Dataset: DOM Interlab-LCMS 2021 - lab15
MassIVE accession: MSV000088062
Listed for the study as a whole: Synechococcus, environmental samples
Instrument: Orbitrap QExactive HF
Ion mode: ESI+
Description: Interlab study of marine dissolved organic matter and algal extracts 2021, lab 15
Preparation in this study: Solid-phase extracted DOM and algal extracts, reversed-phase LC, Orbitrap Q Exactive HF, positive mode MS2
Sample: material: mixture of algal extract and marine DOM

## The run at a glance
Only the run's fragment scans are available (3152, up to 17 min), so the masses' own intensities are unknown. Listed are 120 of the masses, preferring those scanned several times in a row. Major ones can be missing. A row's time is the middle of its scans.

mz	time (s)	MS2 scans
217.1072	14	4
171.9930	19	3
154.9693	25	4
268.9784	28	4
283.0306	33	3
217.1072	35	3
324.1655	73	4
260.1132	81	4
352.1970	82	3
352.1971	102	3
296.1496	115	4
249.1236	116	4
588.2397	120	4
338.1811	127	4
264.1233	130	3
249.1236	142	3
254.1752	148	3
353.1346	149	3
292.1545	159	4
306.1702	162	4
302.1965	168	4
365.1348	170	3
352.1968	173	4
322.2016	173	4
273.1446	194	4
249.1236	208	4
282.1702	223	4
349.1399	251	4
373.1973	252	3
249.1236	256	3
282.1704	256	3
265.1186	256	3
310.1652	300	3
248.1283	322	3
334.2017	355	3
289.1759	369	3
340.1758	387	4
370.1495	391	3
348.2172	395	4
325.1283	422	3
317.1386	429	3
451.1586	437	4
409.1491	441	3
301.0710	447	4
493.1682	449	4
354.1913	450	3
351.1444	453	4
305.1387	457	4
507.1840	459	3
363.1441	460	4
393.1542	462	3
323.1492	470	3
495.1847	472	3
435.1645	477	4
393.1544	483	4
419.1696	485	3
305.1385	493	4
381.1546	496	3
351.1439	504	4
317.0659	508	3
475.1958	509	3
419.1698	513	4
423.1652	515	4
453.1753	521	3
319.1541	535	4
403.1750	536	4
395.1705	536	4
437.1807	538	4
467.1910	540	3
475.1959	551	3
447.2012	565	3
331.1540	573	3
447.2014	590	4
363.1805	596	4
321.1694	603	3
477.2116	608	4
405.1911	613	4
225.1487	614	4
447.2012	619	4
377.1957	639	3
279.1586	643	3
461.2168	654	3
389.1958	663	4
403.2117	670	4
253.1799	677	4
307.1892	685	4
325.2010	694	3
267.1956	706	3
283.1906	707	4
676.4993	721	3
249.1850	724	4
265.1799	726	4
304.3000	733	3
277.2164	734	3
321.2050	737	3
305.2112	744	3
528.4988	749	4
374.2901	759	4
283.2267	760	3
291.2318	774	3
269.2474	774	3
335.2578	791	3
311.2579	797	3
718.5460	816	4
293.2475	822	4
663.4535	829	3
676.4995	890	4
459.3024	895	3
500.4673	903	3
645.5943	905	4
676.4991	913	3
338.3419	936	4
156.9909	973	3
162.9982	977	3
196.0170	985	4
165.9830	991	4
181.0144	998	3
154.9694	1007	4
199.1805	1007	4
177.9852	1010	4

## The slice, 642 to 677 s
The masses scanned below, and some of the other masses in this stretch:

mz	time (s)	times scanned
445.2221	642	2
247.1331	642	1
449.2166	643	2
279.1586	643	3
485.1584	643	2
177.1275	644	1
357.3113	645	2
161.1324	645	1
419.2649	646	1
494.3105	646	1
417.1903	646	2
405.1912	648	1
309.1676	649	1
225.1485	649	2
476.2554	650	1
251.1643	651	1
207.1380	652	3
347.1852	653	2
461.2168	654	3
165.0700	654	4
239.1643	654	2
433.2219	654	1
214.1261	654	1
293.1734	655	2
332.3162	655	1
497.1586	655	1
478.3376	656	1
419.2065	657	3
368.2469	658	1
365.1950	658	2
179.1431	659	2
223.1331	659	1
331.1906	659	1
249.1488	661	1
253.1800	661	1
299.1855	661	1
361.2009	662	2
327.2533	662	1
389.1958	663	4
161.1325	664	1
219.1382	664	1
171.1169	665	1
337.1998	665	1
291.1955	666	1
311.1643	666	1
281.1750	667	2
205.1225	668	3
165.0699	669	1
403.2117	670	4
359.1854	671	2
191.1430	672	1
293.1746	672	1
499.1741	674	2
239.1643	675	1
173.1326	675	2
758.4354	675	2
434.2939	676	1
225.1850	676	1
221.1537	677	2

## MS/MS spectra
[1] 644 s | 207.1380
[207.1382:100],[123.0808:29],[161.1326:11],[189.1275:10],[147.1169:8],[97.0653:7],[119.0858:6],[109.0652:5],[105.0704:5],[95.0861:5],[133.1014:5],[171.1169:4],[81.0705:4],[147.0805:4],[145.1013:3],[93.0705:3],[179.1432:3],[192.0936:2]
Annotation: Ion formula C13H19O2+; adduct and structure open.
Peaks: m/z 207.1382 C13H19O2+ (precursor) | m/z 189.1275 C13H17O+ (loss of H2O) | m/z 179.1432 C12H19O+ (loss of CO) | m/z 171.1169 C13H15+ (loss of 2 H2O) | m/z 161.1326 C12H17+ (loss of CH2O2) | m/z 147.1169 C11H15+ (loss of C2H4O2) | m/z 147.0805 C10H11O+ (loss of C3H8O) | m/z 145.1013 C11H13+ (loss of C2H6O2) | m/z 133.1014 C10H13+ (loss of C3H6O2) | m/z 123.0808 C8H11O+ (loss of C5H8O) | m/z 119.0858 C9H11+ (loss of C4H8O2) | m/z 109.0652 C7H9O+ (loss of C6H10O) | m/z 105.0704 C8H9+ | m/z 97.0653 C6H9O+ | m/z 95.0861 C7H11+ | m/z 93.0705 C7H9+ | m/z 81.0705 C6H9+

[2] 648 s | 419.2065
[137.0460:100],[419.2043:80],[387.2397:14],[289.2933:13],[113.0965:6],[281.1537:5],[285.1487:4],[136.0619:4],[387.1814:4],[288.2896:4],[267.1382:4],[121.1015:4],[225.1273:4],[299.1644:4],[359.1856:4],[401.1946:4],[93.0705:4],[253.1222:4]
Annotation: By mass alone: 137.0460 C5H5N4O+, 113.0965 C7H13O+.

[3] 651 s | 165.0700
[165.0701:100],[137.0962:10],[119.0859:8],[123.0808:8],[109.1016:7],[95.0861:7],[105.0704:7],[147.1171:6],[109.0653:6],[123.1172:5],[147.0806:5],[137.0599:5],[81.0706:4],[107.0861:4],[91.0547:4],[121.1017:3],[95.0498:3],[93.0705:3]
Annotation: By mass alone: 91.0547 C7H7+. Commonly read as 91.0547 (benzyl or tropylium), though other structures fit.

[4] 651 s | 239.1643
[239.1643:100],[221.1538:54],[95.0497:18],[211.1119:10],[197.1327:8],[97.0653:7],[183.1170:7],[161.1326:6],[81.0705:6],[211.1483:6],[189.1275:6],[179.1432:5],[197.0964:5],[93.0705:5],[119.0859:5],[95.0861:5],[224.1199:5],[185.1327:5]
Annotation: Ion formula C14H23O3+; adduct and structure open.
Peaks: m/z 239.1643 C14H23O3+ (precursor) | m/z 221.1538 C14H21O2+ (loss of H2O) | m/z 189.1275 C13H17O+ | m/z 185.1327 C14H17+ (loss of 3 H2O) | m/z 179.1432 C12H19O+ (loss of C2H4O2) | m/z 161.1326 C12H17+ (loss of C2H6O3) | m/z 119.0859 C9H11+ | m/z 97.0653 C6H9O+ | m/z 95.0861 C7H11+ | m/z 95.0497 C6H7O+ | m/z 93.0705 C7H9+ | m/z 81.0705 C6H9+

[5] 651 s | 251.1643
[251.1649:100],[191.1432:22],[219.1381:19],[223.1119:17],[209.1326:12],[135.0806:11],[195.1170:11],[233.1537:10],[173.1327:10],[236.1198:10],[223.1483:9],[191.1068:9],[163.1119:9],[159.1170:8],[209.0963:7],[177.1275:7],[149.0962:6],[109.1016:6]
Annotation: Ion formula C15H23O3+; adduct and structure open.
Peaks: m/z 251.1649 C15H23O3+ (precursor) | m/z 233.1537 C15H21O2+ (loss of H2O) | m/z 219.1381 C14H19O2+ (loss of CH4O) | m/z 191.1432 C13H19O+ (loss of C2H4O2) | m/z 191.1068 C12H15O2+ (loss of C3H8O) | m/z 177.1275 C12H17O+ (loss of C3H6O2) | m/z 173.1327 C13H17+ (loss of C2H6O3) | m/z 163.1119 C11H15O+ (loss of C4H8O2) | m/z 159.1170 C12H15+ (loss of C3H8O3) | m/z 149.0962 C10H13O+ | m/z 135.0806 C9H11O+ | m/z 109.1016 C8H13+

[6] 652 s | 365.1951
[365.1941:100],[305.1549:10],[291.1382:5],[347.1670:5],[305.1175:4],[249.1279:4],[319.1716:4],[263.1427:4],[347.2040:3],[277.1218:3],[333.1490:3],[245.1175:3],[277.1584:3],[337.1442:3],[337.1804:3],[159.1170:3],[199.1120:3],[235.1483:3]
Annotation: By mass alone: 159.1170 C12H15+.

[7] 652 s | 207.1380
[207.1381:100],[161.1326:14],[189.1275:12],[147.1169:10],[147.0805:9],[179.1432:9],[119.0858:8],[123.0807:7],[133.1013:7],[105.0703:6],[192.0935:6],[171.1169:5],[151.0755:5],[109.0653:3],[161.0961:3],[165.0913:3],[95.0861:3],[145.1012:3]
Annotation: Ion formula C13H19O2+; adduct and structure open.
Peaks: m/z 207.1381 C13H19O2+ (precursor) | m/z 189.1275 C13H17O+ (loss of H2O) | m/z 179.1432 C12H19O+ (loss of CO) | m/z 171.1169 C13H15+ (loss of 2 H2O) | m/z 165.0913 C10H13O2+ (loss of C3H6) | m/z 161.1326 C12H17+ (loss of CH2O2) | m/z 161.0961 C11H13O+ (loss of C2H6O) | m/z 151.0755 C9H11O2+ (loss of C4H8) | m/z 147.1169 C11H15+ (loss of C2H4O2) | m/z 147.0805 C10H11O+ (loss of C3H8O) | m/z 145.1012 C11H13+ (loss of C2H6O2) | m/z 133.1013 C10H13+ (loss of C3H6O2) | m/z 123.0807 C8H11O+ (loss of C5H8O) | m/z 119.0858 C9H11+ (loss of C4H8O2) | m/z 109.0653 C7H9O+ (loss of C6H10O) | m/z 105.0703 C8H9+ | m/z 95.0861 C7H11+

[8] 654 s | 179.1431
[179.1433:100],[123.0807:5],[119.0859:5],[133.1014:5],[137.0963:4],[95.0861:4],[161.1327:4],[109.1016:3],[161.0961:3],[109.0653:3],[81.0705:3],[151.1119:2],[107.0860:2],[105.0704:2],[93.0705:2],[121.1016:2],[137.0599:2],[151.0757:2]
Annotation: Ion formula C12H19O+; adduct and structure open.
Peaks: m/z 179.1433 C12H19O+ (precursor) | m/z 161.1327 C12H17+ (loss of H2O) | m/z 151.1119 C10H15O+ (loss of C2H4) | m/z 137.0963 C9H13O+ (loss of C3H6) | m/z 133.1014 C10H13+ (loss of C2H6O) | m/z 123.0807 C8H11O+ (loss of C4H8) | m/z 121.1016 C9H13+ (loss of C3H6O) | m/z 119.0859 C9H11+ (loss of C3H8O) | m/z 109.1016 C8H13+ (loss of C4H6O) | m/z 109.0653 C7H9O+ (loss of C5H10) | m/z 107.0860 C8H11+ (loss of C4H8O) | m/z 105.0704 C8H9+ (loss of C4H10O) | m/z 95.0861 C7H11+ (loss of C5H8O) | m/z 93.0705 C7H9+ (loss of C5H10O) | m/z 81.0705 C6H9+ (loss of C6H10O)

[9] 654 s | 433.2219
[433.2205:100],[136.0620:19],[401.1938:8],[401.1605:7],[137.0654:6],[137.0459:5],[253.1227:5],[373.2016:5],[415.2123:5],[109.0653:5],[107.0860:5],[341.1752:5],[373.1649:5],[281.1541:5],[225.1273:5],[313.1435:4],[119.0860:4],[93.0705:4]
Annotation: Losses from the precursor: H2O to 415.2123, C2H4O2 to 373.2016. By mass alone: 137.0459 C5H5N4O+, 136.0620 C5H6N5+, 119.0860 C9H11+, 109.0653 C7H9O+, 107.0860 C8H11+, 93.0705 C7H9+. Commonly read as 136.0620 (protonated adenine), though other structures fit.

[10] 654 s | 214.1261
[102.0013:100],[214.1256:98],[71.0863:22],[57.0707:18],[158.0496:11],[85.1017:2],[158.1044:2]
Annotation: Octhilinone, CCCCCCCCn1sccc1=O; C11H19NOS, [M+H]+. No standard was run.
Chance of each structure for C11H19NOS [M+H]+: Octhilinone, CCCCCCCCn1sccc1=O (96%) | none of these (4%)
Peaks: m/z 214.1256 C11H20NOS+ (precursor) | m/z 102.0013 C3H4NOS+ | m/z 71.0863 C5H11+ (*CCCCC) | m/z 57.0707 C4H9+ (*CCCC)

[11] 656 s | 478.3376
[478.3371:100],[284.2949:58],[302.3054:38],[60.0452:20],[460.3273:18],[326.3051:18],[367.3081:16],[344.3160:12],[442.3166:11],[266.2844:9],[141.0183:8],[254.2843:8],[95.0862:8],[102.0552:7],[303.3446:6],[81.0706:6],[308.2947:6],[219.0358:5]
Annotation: Likely formula C24H47NO8 ([M+H]+, ion C24H48NO8+).
Peaks: m/z 478.3371 C24H48NO8+ (precursor) | m/z 460.3273 C24H46NO7+ (loss of H2O) | m/z 442.3166 C24H44NO6+ (loss of 2 H2O) | m/z 344.3160 C20H42NO3+ | m/z 302.3054 C18H40NO2+ | m/z 284.2949 C18H38NO+ | m/z 266.2844 C18H36N+ | m/z 254.2843 C17H36N+ | m/z 141.0183 C6H5O4+ | m/z 102.0552 C4H8NO2+ | m/z 95.0862 C7H11+ | m/z 81.0706 C6H9+ | m/z 60.0452 C2H6NO+

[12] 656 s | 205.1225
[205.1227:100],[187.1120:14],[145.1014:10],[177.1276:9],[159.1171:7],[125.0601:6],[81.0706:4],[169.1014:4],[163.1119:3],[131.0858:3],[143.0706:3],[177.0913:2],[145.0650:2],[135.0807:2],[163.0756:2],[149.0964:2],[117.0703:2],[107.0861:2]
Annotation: Ion formula C13H17O2+; adduct and structure open.
Peaks: m/z 205.1227 C13H17O2+ (precursor) | m/z 187.1120 C13H15O+ (loss of H2O) | m/z 177.1276 C12H17O+ (loss of CO) | m/z 177.0913 C11H13O2+ (loss of C2H4) | m/z 169.1014 C13H13+ (loss of 2 H2O) | m/z 163.1119 C11H15O+ (loss of C2H2O) | m/z 163.0756 C10H11O2+ (loss of C3H6) | m/z 159.1171 C12H15+ (loss of CH2O2) | m/z 149.0964 C10H13O+ (loss of C3H4O) | m/z 145.1014 C11H13+ (loss of C2H4O2) | m/z 145.0650 C10H9O+ (loss of C3H8O) | m/z 135.0807 C9H11O+ (loss of C4H6O) | m/z 131.0858 C10H11+ (loss of C3H6O2) | m/z 125.0601 C7H9O2+ (loss of C6H8) | m/z 117.0703 C9H9+ (loss of C4H8O2) | m/z 107.0861 C8H11+ (loss of C5H6O2) | m/z 81.0706 C6H9+

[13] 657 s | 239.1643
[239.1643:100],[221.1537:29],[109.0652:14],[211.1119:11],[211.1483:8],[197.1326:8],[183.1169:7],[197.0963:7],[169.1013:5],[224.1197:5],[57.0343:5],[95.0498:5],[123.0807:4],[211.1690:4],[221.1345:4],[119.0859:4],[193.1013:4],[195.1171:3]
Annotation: Ion formula C14H23O3+; adduct and structure open.
Peaks: m/z 239.1643 C14H23O3+ (precursor) | m/z 221.1537 C14H21O2+ (loss of H2O) | m/z 211.1690 C13H23O2+ (loss of CO) | m/z 169.1013 C13H13+ | m/z 123.0807 C8H11O+ | m/z 119.0859 C9H11+ | m/z 109.0652 C7H9O+ | m/z 95.0498 C6H7O+ | m/z 57.0343 C3H5O+

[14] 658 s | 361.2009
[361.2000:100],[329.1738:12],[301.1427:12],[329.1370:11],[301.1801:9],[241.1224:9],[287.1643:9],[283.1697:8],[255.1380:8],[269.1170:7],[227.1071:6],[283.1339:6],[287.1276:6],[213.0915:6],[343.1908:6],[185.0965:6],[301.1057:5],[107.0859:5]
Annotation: Ion formula C21H29O5+; adduct and structure open.
Peaks: m/z 361.2000 C21H29O5+ (precursor) | m/z 343.1908 C21H27O4+ (loss of H2O) | m/z 301.1801 C19H25O3+ (loss of C2H4O2) | m/z 287.1643 C18H23O3+ (loss of C3H6O2) | m/z 283.1697 C19H23O2+ (loss of C2H6O3) | m/z 283.1339 C18H19O3+ | m/z 255.1380 C17H19O2+ | m/z 241.1224 C16H17O2+ | m/z 227.1071 C15H15O2+ | m/z 213.0915 C14H13O2+ | m/z 185.0965 C13H13O+ | m/z 107.0859 C8H11+

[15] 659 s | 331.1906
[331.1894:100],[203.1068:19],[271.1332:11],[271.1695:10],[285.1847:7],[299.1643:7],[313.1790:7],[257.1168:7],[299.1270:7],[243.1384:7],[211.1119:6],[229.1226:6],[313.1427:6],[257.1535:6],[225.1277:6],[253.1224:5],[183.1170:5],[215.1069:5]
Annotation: Ion formula C20H27O4+; adduct and structure open.
Peaks: m/z 331.1894 C20H27O4+ (precursor) | m/z 299.1643 C19H23O3+ (loss of CH4O) | m/z 271.1695 C18H23O2+ (loss of C2H4O2) | m/z 271.1332 C17H19O3+ (loss of C3H8O) | m/z 257.1535 C17H21O2+ (loss of C3H6O2) | m/z 253.1224 C17H17O2+ | m/z 243.1384 C16H19O2+ (loss of C4H8O2) | m/z 229.1226 C15H17O2+ | m/z 225.1277 C16H17O+ | m/z 215.1069 C14H15O2+ | m/z 211.1119 C15H15O+ | m/z 203.1068 C13H15O2+ | m/z 183.1170 C14H15+

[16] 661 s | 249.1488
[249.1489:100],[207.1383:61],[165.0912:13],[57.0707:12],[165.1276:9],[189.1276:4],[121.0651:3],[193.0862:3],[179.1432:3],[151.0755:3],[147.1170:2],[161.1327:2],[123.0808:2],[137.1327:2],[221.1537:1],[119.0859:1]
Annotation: Ion formula C15H21O3+; adduct and structure open.
Peaks: m/z 249.1489 C15H21O3+ (precursor) | m/z 207.1383 C13H19O2+ (loss of C2H2O) | m/z 193.0862 C11H13O3+ (loss of C4H8) | m/z 189.1276 C13H17O+ (loss of C2H4O2) | m/z 179.1432 C12H19O+ (loss of C3H2O2) | m/z 165.1276 C11H17O+ (loss of C4H4O2) | m/z 165.0912 C10H13O2+ (loss of C5H8O) | m/z 151.0755 C9H11O2+ (loss of C6H10O) | m/z 121.0651 C8H9O+ | m/z 57.0707 C4H9+

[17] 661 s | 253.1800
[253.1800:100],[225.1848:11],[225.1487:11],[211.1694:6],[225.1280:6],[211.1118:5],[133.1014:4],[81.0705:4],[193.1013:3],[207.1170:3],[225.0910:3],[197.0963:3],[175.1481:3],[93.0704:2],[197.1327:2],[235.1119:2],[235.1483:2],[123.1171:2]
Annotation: Ion formula C15H25O3+; adduct and structure open.
Peaks: m/z 253.1800 C15H25O3+ (precursor) | m/z 225.1848 C14H25O2+ (loss of CO) | m/z 225.1487 C13H21O3+ (loss of C2H4) | m/z 211.1694 C13H23O2+ (loss of C2H2O) | m/z 175.1481 C13H19+ (loss of C2H6O3) | m/z 133.1014 C10H13+ | m/z 123.1171 C9H15+ | m/z 93.0704 C7H9+ | m/z 81.0705 C6H9+

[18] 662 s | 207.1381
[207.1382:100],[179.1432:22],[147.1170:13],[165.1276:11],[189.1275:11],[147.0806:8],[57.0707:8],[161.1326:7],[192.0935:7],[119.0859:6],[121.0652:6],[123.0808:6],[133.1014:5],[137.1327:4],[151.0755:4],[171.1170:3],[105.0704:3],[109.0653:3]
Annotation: Ion formula C13H19O2+; adduct and structure open.
Peaks: m/z 207.1382 C13H19O2+ (precursor) | m/z 189.1275 C13H17O+ (loss of H2O) | m/z 179.1432 C12H19O+ (loss of CO) | m/z 171.1170 C13H15+ (loss of 2 H2O) | m/z 165.1276 C11H17O+ (loss of C2H2O) | m/z 161.1326 C12H17+ (loss of CH2O2) | m/z 151.0755 C9H11O2+ (loss of C4H8) | m/z 147.1170 C11H15+ (loss of C2H4O2) | m/z 147.0806 C10H11O+ (loss of C3H8O) | m/z 137.1327 C10H17+ (loss of C3H2O2) | m/z 133.1014 C10H13+ (loss of C3H6O2) | m/z 123.0808 C8H11O+ (loss of C5H8O) | m/z 121.0652 C8H9O+ (loss of C5H10O) | m/z 119.0859 C9H11+ (loss of C4H8O2) | m/z 109.0653 C7H9O+ (loss of C6H10O) | m/z 105.0704 C8H9+ | m/z 57.0707 C4H9+

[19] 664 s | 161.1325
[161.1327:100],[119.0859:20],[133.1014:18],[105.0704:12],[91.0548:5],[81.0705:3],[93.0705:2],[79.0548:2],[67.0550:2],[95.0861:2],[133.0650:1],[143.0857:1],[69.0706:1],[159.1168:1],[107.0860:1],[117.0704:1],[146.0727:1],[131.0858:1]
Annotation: Ion formula C12H17+; adduct and structure open.
Peaks: m/z 161.1327 C12H17+ (precursor) | m/z 133.1014 C10H13+ (loss of C2H4) | m/z 119.0859 C9H11+ (loss of C3H6) | m/z 107.0860 C8H11+ (loss of C4H6) | m/z 105.0704 C8H9+ (loss of C4H8) | m/z 95.0861 C7H11+ (loss of C5H6) | m/z 93.0705 C7H9+ (loss of C5H8) | m/z 91.0548 C7H7+ (loss of C5H10) | m/z 81.0705 C6H9+ (loss of C6H8) | m/z 79.0548 C6H7+ (loss of C6H10) | m/z 69.0706 C5H9+ (loss of C7H8) | m/z 67.0550 C5H7+ (loss of C7H10)

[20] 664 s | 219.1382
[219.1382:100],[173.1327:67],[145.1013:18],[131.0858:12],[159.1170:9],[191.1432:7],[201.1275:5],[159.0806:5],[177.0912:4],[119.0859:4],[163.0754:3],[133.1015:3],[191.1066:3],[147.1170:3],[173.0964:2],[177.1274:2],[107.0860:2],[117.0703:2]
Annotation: Ion formula C14H19O2+; adduct and structure open.
Peaks: m/z 219.1382 C14H19O2+ (precursor) | m/z 201.1275 C14H17O+ (loss of H2O) | m/z 191.1432 C13H19O+ (loss of CO) | m/z 177.0912 C11H13O2+ (loss of C3H6) | m/z 173.1327 C13H17+ (loss of CH2O2) | m/z 163.0754 C10H11O2+ (loss of C4H8) | m/z 159.1170 C12H15+ (loss of C2H4O2) | m/z 159.0806 C11H11O+ (loss of C3H8O) | m/z 145.1013 C11H13+ (loss of C3H6O2) | m/z 133.1015 C10H13+ (loss of C4H6O2) | m/z 131.0858 C10H11+ (loss of C4H8O2) | m/z 119.0859 C9H11+

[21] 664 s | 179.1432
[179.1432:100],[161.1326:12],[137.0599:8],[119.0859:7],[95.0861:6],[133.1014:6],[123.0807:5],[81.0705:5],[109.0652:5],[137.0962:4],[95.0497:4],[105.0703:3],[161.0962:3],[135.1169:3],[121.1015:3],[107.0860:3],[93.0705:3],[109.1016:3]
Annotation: Ion formula C12H19O+; adduct and structure open.
Peaks: m/z 179.1432 C12H19O+ (precursor) | m/z 161.1326 C12H17+ (loss of H2O) | m/z 137.0962 C9H13O+ (loss of C3H6) | m/z 135.1169 C10H15+ (loss of C2H4O) | m/z 133.1014 C10H13+ (loss of C2H6O) | m/z 123.0807 C8H11O+ (loss of C4H8) | m/z 121.1015 C9H13+ (loss of C3H6O) | m/z 119.0859 C9H11+ (loss of C3H8O) | m/z 109.1016 C8H13+ (loss of C4H6O) | m/z 109.0652 C7H9O+ (loss of C5H10) | m/z 107.0860 C8H11+ (loss of C4H8O) | m/z 105.0703 C8H9+ (loss of C4H10O) | m/z 95.0861 C7H11+ (loss of C5H8O) | m/z 95.0497 C6H7O+ (loss of C6H12) | m/z 93.0705 C7H9+ (loss of C5H10O) | m/z 81.0705 C6H9+ (loss of C6H10O)

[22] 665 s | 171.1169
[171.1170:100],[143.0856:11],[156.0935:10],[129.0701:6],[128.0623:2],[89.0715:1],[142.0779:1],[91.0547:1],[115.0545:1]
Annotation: Ion formula C13H15+; adduct and structure open.
Peaks: m/z 171.1170 C13H15+ (precursor) | m/z 156.0935 C12H12+• | m/z 143.0856 C11H11+ (loss of C2H4) | m/z 129.0701 C10H9+ (loss of C3H6) | m/z 128.0623 C10H8+• | m/z 115.0545 C9H7+ (loss of C4H8) | m/z 91.0547 C7H7+ (loss of C6H8)

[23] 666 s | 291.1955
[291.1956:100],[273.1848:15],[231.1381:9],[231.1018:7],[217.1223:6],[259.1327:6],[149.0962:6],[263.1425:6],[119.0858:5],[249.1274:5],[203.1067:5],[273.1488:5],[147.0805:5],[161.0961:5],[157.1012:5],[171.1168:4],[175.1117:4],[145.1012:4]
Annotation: Ion formula C18H27O3+; adduct and structure open.
Peaks: m/z 291.1956 C18H27O3+ (precursor) | m/z 273.1848 C18H25O2+ (loss of H2O) | m/z 231.1381 C15H19O2+ (loss of C3H8O) | m/z 217.1223 C14H17O2+ (loss of C4H10O) | m/z 203.1067 C13H15O2+ (loss of C5H12O) | m/z 175.1117 C12H15O+ | m/z 171.1168 C13H15+ | m/z 161.0961 C11H13O+ | m/z 157.1012 C12H13+ | m/z 149.0962 C10H13O+ | m/z 147.0805 C10H11O+ | m/z 145.1012 C11H13+ | m/z 119.0858 C9H11+

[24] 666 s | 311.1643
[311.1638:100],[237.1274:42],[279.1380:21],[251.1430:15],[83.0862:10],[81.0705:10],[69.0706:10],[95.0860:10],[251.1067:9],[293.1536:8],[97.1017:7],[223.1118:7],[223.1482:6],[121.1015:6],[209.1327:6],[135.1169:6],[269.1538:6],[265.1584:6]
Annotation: Ion formula C20H23O3+; adduct and structure open.
Peaks: m/z 311.1638 C20H23O3+ (precursor) | m/z 293.1536 C20H21O2+ (loss of H2O) | m/z 279.1380 C19H19O2+ (loss of CH4O) | m/z 269.1538 C18H21O2+ (loss of C2H2O) | m/z 251.1430 C18H19O+ (loss of C2H4O2) | m/z 251.1067 C17H15O2+ (loss of C3H8O) | m/z 237.1274 C17H17O+ (loss of C3H6O2) | m/z 223.1482 C17H19+ (loss of C3H4O3) | m/z 223.1118 C16H15O+ (loss of C4H8O2) | m/z 209.1327 C16H17+ | m/z 135.1169 C10H15+ | m/z 121.1015 C9H13+ | m/z 97.1017 C7H13+ | m/z 95.0860 C7H11+ | m/z 83.0862 C6H11+ | m/z 81.0705 C6H9+ | m/z 69.0706 C5H9+

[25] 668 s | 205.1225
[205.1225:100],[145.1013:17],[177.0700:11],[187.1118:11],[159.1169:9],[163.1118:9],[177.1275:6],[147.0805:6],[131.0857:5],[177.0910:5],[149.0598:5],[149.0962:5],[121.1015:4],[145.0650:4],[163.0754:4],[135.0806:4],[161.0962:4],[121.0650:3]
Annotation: Ion formula C13H17O2+; adduct and structure open.
Peaks: m/z 205.1225 C13H17O2+ (precursor) | m/z 187.1118 C13H15O+ (loss of H2O) | m/z 177.1275 C12H17O+ (loss of CO) | m/z 177.0910 C11H13O2+ (loss of C2H4) | m/z 163.1118 C11H15O+ (loss of C2H2O) | m/z 163.0754 C10H11O2+ (loss of C3H6) | m/z 161.0962 C11H13O+ (loss of C2H4O) | m/z 159.1169 C12H15+ (loss of CH2O2) | m/z 149.0962 C10H13O+ (loss of C3H4O) | m/z 149.0598 C9H9O2+ (loss of C4H8) | m/z 147.0805 C10H11O+ (loss of C3H6O) | m/z 145.1013 C11H13+ (loss of C2H4O2) | m/z 145.0650 C10H9O+ (loss of C3H8O) | m/z 135.0806 C9H11O+ (loss of C4H6O) | m/z 131.0857 C10H11+ (loss of C3H6O2) | m/z 121.1015 C9H13+ (loss of C4H4O2) | m/z 121.0650 C8H9O+ (loss of C5H8O)

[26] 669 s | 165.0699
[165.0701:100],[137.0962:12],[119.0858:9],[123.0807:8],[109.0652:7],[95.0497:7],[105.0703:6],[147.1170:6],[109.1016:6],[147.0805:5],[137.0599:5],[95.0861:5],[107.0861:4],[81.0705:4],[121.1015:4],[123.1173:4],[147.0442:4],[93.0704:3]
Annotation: Unassigned.

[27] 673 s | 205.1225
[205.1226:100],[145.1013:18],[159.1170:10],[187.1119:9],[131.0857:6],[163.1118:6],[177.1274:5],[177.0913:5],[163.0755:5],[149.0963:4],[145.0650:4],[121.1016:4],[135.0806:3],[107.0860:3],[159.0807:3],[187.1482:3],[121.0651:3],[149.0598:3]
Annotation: Ion formula C13H17O2+; adduct and structure open.
Peaks: m/z 205.1226 C13H17O2+ (precursor) | m/z 187.1119 C13H15O+ (loss of H2O) | m/z 177.1274 C12H17O+ (loss of CO) | m/z 177.0913 C11H13O2+ (loss of C2H4) | m/z 163.1118 C11H15O+ (loss of C2H2O) | m/z 163.0755 C10H11O2+ (loss of C3H6) | m/z 159.1170 C12H15+ (loss of CH2O2) | m/z 159.0807 C11H11O+ (loss of C2H6O) | m/z 149.0963 C10H13O+ (loss of C3H4O) | m/z 149.0598 C9H9O2+ (loss of C4H8) | m/z 145.1013 C11H13+ (loss of C2H4O2) | m/z 145.0650 C10H9O+ (loss of C3H8O) | m/z 135.0806 C9H11O+ (loss of C4H6O) | m/z 131.0857 C10H11+ (loss of C3H6O2) | m/z 121.1016 C9H13+ (loss of C4H4O2) | m/z 121.0651 C8H9O+ (loss of C5H8O) | m/z 107.0860 C8H11+ (loss of C5H6O2)

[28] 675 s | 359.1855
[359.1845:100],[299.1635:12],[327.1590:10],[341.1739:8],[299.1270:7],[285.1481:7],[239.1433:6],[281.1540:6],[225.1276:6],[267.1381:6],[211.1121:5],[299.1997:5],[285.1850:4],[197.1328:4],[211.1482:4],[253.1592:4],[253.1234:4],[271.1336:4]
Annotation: Ion formula C21H27O5+; adduct and structure open.
Peaks: m/z 359.1845 C21H27O5+ (precursor) | m/z 327.1590 C20H23O4+ (loss of CH4O) | m/z 285.1850 C19H25O2+ (loss of C2H2O3) | m/z 281.1540 C19H21O2+ (loss of C2H6O3) | m/z 271.1336 C17H19O3+ (loss of C4H8O2) | m/z 267.1381 C18H19O2+ (loss of C3H8O3) | m/z 253.1592 C18H21O+ | m/z 253.1234 C17H17O2+ | m/z 239.1433 C17H19O+ | m/z 225.1276 C16H17O+ | m/z 211.1482 C16H19+ | m/z 211.1121 C15H15O+ | m/z 197.1328 C15H17+

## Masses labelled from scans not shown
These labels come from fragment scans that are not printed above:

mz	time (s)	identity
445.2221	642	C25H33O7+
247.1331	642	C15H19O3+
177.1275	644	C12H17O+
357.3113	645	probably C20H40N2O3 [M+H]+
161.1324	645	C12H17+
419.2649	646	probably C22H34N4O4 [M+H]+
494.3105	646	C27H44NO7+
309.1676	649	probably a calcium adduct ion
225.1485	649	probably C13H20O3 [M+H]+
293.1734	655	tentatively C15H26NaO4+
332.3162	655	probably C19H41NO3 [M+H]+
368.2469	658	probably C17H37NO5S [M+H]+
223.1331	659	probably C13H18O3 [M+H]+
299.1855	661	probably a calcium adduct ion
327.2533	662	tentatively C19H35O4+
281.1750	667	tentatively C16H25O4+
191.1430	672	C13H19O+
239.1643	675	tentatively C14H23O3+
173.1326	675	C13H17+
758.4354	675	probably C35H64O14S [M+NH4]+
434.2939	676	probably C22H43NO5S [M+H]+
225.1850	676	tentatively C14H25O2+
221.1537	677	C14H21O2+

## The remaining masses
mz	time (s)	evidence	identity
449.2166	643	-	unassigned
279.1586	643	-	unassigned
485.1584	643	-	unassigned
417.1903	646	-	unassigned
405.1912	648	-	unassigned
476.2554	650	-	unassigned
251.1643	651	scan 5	C15H23O3+
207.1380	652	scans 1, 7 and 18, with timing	probably [M+H-H2O]+ of the molecule that gives 225.1485 (C13H20O3)
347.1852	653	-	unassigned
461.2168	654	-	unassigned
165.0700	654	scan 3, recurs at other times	unassigned (perhaps background, or a peak's tail)
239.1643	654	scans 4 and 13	C14H23O3+
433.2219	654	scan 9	unassigned
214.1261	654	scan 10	Octhilinone, C11H19NOS [M+H]+, usually a lab contaminant
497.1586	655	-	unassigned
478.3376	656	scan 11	probably C24H47NO8 [M+H]+
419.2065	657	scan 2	unassigned
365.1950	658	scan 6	unassigned
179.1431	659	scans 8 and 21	C12H19O+
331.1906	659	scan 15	C20H27O4+
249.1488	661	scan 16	C15H21O3+
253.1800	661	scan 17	C15H25O3+
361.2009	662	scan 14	C21H29O5+
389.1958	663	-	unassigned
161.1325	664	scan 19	C12H17+, in a PEG-type series, so probably a contaminant
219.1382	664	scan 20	C14H19O2+
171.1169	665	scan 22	C13H15+
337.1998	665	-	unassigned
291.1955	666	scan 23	C18H27O3+
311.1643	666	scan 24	C20H23O3+
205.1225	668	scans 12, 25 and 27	C13H17O2+
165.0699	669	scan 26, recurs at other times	unassigned (perhaps background, or a peak's tail)
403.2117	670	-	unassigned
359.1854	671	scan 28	C21H27O5+
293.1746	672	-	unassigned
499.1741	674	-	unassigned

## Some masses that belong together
- At 649 s, 2 masses probably come from one molecule, C13H20O3: 225.1485 [M+H]+ and 207.1380 [M+H-H2O]+.